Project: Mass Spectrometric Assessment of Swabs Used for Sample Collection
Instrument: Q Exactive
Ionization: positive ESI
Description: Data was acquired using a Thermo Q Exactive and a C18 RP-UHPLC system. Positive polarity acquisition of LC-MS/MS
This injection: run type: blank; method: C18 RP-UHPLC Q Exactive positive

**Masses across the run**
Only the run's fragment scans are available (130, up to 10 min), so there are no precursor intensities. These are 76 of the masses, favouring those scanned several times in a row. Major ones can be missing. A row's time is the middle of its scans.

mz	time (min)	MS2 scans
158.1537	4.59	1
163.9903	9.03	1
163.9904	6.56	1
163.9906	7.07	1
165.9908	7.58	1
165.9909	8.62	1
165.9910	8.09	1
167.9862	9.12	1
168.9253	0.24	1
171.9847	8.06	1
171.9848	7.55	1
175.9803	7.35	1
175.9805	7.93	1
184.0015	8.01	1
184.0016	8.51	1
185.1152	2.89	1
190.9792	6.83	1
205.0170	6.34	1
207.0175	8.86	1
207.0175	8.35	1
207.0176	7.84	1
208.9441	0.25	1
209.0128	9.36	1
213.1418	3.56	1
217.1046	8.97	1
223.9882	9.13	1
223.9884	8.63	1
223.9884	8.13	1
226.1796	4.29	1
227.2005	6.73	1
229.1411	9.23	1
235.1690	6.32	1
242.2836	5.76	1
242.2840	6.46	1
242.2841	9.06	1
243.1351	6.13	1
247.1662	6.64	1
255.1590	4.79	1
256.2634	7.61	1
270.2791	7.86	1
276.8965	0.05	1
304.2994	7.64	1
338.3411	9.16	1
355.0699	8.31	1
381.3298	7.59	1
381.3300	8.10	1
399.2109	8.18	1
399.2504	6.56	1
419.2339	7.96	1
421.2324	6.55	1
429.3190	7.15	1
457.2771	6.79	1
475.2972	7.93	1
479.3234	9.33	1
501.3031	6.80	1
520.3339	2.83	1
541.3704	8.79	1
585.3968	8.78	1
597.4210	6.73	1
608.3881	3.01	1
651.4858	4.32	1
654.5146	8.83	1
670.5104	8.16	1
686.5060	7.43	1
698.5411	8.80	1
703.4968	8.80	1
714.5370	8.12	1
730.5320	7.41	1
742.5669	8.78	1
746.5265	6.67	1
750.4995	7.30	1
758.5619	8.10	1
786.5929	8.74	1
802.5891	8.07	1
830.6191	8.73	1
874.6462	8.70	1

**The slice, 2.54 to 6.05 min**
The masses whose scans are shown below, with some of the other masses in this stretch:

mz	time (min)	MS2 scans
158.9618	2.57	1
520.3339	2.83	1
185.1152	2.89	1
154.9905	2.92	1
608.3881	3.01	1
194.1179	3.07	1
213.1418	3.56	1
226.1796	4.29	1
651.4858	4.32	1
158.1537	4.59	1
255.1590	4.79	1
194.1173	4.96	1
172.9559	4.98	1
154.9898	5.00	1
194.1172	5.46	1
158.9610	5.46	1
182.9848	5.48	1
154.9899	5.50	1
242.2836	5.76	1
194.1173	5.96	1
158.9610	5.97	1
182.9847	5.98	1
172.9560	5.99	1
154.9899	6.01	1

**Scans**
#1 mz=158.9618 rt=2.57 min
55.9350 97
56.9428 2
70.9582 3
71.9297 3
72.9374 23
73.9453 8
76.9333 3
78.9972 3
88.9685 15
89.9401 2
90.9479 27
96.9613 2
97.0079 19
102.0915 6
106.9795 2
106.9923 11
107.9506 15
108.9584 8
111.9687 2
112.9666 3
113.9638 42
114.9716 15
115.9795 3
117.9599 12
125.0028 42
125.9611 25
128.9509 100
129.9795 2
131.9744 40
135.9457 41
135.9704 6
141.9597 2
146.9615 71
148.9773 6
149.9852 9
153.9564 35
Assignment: Likely salt cluster ion. (p = 0.80)

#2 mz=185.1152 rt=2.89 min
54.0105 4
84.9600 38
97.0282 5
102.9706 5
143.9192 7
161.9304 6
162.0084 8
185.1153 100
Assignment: Likely inorganic or metal-containing ion. (p = 0.80)

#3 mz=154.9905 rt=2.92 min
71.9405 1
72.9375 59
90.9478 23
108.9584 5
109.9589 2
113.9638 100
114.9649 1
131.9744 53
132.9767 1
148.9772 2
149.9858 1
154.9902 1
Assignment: Likely inorganic or metal-containing ion. (p = 0.80)

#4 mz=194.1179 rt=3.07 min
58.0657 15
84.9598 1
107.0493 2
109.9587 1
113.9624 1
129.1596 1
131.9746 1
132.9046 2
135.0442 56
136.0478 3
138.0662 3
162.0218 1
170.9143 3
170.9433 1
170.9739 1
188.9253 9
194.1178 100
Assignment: Tentatively (4-carboxyphenyl)methyl-trimethylazanium, C[N+](C)(C)Cc1ccc(C(=O)O)cc1 or a related isomer (C11H16NO2, [M]+). (p = 0.51).
Peaks: m/z 58.0657 C3H8N+; m/z 107.0493 C7H7O+; m/z 135.0442 C8H7O2+; m/z 194.1178 C11H16NO2+ precursor
Chance of each structure for C11H16NO2 [M]+: (4-carboxyphenyl)methyl-trimethylazanium, C[N+](C)(C)Cc1ccc(C(=O)O)cc1: 39%; (3-carboxyphenyl)methyl-trimethylazanium, C[N+](C)(C)Cc1cccc(C(=O)O)c1: 3%; other: 58%

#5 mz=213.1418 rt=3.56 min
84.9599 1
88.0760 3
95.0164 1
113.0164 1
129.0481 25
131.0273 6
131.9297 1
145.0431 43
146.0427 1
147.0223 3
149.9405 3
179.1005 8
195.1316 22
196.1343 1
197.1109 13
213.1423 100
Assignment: Losses from the precursor: H2O to 195.1316. Formula: undetermined. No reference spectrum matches.

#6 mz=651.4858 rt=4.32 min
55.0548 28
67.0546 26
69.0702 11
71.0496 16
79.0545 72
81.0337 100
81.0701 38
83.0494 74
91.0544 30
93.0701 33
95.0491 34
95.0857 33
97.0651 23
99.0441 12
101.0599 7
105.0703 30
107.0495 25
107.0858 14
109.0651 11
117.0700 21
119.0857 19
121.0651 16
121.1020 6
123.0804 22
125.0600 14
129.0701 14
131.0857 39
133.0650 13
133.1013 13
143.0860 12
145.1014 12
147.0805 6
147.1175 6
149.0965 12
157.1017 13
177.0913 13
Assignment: Tentative formulas, best first: C38H67O8+, score 0.24. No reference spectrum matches.

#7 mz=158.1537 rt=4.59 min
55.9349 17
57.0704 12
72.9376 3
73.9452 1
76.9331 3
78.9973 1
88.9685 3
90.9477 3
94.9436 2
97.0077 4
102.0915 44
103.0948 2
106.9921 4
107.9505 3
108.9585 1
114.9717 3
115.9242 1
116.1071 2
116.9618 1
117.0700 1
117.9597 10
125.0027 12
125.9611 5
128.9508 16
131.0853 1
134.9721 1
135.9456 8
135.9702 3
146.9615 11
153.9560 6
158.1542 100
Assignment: Ion C9H20NO+, likely [M+H]+ of C9H19NO; structure open.

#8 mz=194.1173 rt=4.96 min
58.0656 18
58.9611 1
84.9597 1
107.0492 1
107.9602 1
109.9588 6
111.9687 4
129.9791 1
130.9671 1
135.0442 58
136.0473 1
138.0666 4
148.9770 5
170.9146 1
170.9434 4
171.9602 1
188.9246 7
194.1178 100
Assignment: Tentative composition C11H16NO2+. Another ion of the same compound would help confirm this. (p = 0.84).
Peaks: m/z 58.0656 C3H8N+; m/z 135.0442 C8H7O2+; m/z 194.1178 C11H16NO2+ precursor

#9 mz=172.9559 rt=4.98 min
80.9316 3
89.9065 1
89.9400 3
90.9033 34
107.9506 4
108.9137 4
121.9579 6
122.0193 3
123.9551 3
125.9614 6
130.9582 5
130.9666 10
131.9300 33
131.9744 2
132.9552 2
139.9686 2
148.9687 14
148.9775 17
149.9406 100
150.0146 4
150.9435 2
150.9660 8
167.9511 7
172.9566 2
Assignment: Likely inorganic or metal-containing ion. (p = 0.80)

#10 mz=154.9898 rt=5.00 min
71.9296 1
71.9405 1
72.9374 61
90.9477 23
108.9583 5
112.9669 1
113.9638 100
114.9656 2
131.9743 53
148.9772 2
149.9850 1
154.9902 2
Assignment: Likely inorganic or metal-containing ion. (p = 0.80)

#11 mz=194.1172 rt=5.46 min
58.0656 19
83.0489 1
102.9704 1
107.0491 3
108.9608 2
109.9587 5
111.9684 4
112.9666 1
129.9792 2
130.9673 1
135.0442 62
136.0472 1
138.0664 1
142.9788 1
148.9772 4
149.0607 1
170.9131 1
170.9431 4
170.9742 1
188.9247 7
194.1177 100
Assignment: Ion formula C11H16NO2+; adduct and structure open. This scan alone may not settle the call. (p = 0.95).
Peaks: m/z 58.0656 C3H8N+; m/z 107.0491 C7H7O+; m/z 135.0442 C8H7O2+; m/z 194.1177 C11H16NO2+ precursor

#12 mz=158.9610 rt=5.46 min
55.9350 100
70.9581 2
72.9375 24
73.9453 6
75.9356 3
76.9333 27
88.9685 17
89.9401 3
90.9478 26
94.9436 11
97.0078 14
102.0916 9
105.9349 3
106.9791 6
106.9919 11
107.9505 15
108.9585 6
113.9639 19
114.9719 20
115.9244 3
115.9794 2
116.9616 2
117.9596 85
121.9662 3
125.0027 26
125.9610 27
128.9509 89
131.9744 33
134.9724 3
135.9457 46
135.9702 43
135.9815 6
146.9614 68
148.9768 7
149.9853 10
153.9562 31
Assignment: Likely inorganic or metal-containing ion. (p = 0.80)

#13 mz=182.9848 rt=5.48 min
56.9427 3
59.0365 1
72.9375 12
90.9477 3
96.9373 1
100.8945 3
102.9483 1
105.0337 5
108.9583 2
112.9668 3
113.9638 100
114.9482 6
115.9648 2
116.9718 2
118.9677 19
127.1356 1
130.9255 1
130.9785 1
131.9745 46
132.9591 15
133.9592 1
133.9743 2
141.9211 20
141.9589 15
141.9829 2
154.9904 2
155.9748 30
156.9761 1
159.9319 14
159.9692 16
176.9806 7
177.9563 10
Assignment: Likely inorganic or metal-containing ion. (p = 0.80)

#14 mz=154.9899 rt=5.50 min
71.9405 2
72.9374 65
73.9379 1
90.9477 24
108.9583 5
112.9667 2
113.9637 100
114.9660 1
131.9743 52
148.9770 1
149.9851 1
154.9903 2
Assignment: Likely inorganic or metal-containing ion. (p = 0.80)

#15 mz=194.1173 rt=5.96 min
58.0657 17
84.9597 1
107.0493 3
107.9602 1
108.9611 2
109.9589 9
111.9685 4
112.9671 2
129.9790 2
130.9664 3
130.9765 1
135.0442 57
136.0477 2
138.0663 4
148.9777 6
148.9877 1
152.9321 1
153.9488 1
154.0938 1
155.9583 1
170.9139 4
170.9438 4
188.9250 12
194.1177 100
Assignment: Ion formula C11H16NO2+; adduct and structure open. This scan alone may not settle the call. (p = 0.97).
Peaks: m/z 58.0657 C3H8N+; m/z 107.0493 C7H7O+; m/z 135.0442 C8H7O2+; m/z 194.1177 C11H16NO2+ precursor
Chance of each structure for C11H16NO2 [M]+: (4-carboxyphenyl)methyl-trimethylazanium, C[N+](C)(C)Cc1ccc(C(=O)O)cc1: 47%; other: 53%

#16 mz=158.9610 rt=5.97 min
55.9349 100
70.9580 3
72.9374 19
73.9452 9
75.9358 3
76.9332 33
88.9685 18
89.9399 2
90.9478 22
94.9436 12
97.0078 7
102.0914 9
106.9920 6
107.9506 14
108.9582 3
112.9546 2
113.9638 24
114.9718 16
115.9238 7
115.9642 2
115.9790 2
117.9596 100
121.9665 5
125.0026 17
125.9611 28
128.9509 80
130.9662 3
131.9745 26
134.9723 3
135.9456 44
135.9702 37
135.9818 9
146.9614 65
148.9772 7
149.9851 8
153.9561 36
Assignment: Likely inorganic or metal-containing ion. (p = 0.80)

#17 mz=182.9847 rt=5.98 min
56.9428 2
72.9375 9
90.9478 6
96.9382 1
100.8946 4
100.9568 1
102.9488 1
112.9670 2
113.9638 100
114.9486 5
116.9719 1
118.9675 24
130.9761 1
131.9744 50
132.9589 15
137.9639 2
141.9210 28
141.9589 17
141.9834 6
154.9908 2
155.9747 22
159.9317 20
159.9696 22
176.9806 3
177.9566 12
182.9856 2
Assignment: Likely inorganic or metal-containing ion. (p = 0.80)

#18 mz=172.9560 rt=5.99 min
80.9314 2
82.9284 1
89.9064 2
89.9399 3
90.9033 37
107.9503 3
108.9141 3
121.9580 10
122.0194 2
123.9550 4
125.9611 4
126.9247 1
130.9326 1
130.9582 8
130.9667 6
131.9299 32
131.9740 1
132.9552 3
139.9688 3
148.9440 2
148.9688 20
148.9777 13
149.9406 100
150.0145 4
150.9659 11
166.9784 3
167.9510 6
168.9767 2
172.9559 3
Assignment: Likely inorganic or metal-containing ion. (p = 0.80)

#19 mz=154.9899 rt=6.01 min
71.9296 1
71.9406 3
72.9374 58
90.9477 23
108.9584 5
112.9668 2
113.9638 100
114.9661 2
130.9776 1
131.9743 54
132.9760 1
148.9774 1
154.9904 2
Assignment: Likely inorganic or metal-containing ion. (p = 0.80)

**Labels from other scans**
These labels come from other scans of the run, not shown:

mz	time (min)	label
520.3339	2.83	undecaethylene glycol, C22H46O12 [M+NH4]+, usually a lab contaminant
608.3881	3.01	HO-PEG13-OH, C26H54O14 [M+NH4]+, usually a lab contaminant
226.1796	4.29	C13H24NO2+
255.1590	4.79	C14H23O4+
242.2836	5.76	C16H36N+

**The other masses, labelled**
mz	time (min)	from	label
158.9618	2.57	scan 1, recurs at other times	probably a salt cluster ion (perhaps background, or a peak's tail)
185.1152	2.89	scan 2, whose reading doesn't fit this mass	unknown
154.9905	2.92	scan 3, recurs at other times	probably an inorganic or metal-containing ion (perhaps background, or a peak's tail)
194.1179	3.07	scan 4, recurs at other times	tentatively (4-carboxyphenyl)methyl-trimethylazanium or an isomer, C11H16NO2 [M]+, usually a lab contaminant (perhaps background, or a peak's tail)
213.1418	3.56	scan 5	unknown
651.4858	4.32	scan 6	unknown
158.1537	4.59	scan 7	probably C9H19NO [M+H]+
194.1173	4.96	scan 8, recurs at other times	tentatively C11H16NO2+ (perhaps background, or a peak's tail)
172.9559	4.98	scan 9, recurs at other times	probably an inorganic or metal-containing ion (perhaps background, or a peak's tail)
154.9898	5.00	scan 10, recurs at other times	probably an inorganic or metal-containing ion (perhaps background, or a peak's tail)
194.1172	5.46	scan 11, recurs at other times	probably C11H16NO2+ (perhaps background, or a peak's tail)
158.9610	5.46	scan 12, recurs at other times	probably an inorganic or metal-containing ion (perhaps background, or a peak's tail)
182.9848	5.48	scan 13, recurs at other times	probably an inorganic or metal-containing ion (perhaps background, or a peak's tail)
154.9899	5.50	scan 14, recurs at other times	probably an inorganic or metal-containing ion (perhaps background, or a peak's tail)
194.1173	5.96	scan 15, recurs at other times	probably C11H16NO2+ (perhaps background, or a peak's tail)
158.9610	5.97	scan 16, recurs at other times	probably an inorganic or metal-containing ion (perhaps background, or a peak's tail)
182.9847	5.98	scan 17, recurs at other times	probably an inorganic or metal-containing ion (perhaps background, or a peak's tail)
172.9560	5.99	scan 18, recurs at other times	probably an inorganic or metal-containing ion (perhaps background, or a peak's tail)
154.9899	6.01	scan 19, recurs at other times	probably an inorganic or metal-containing ion (perhaps background, or a peak's tail)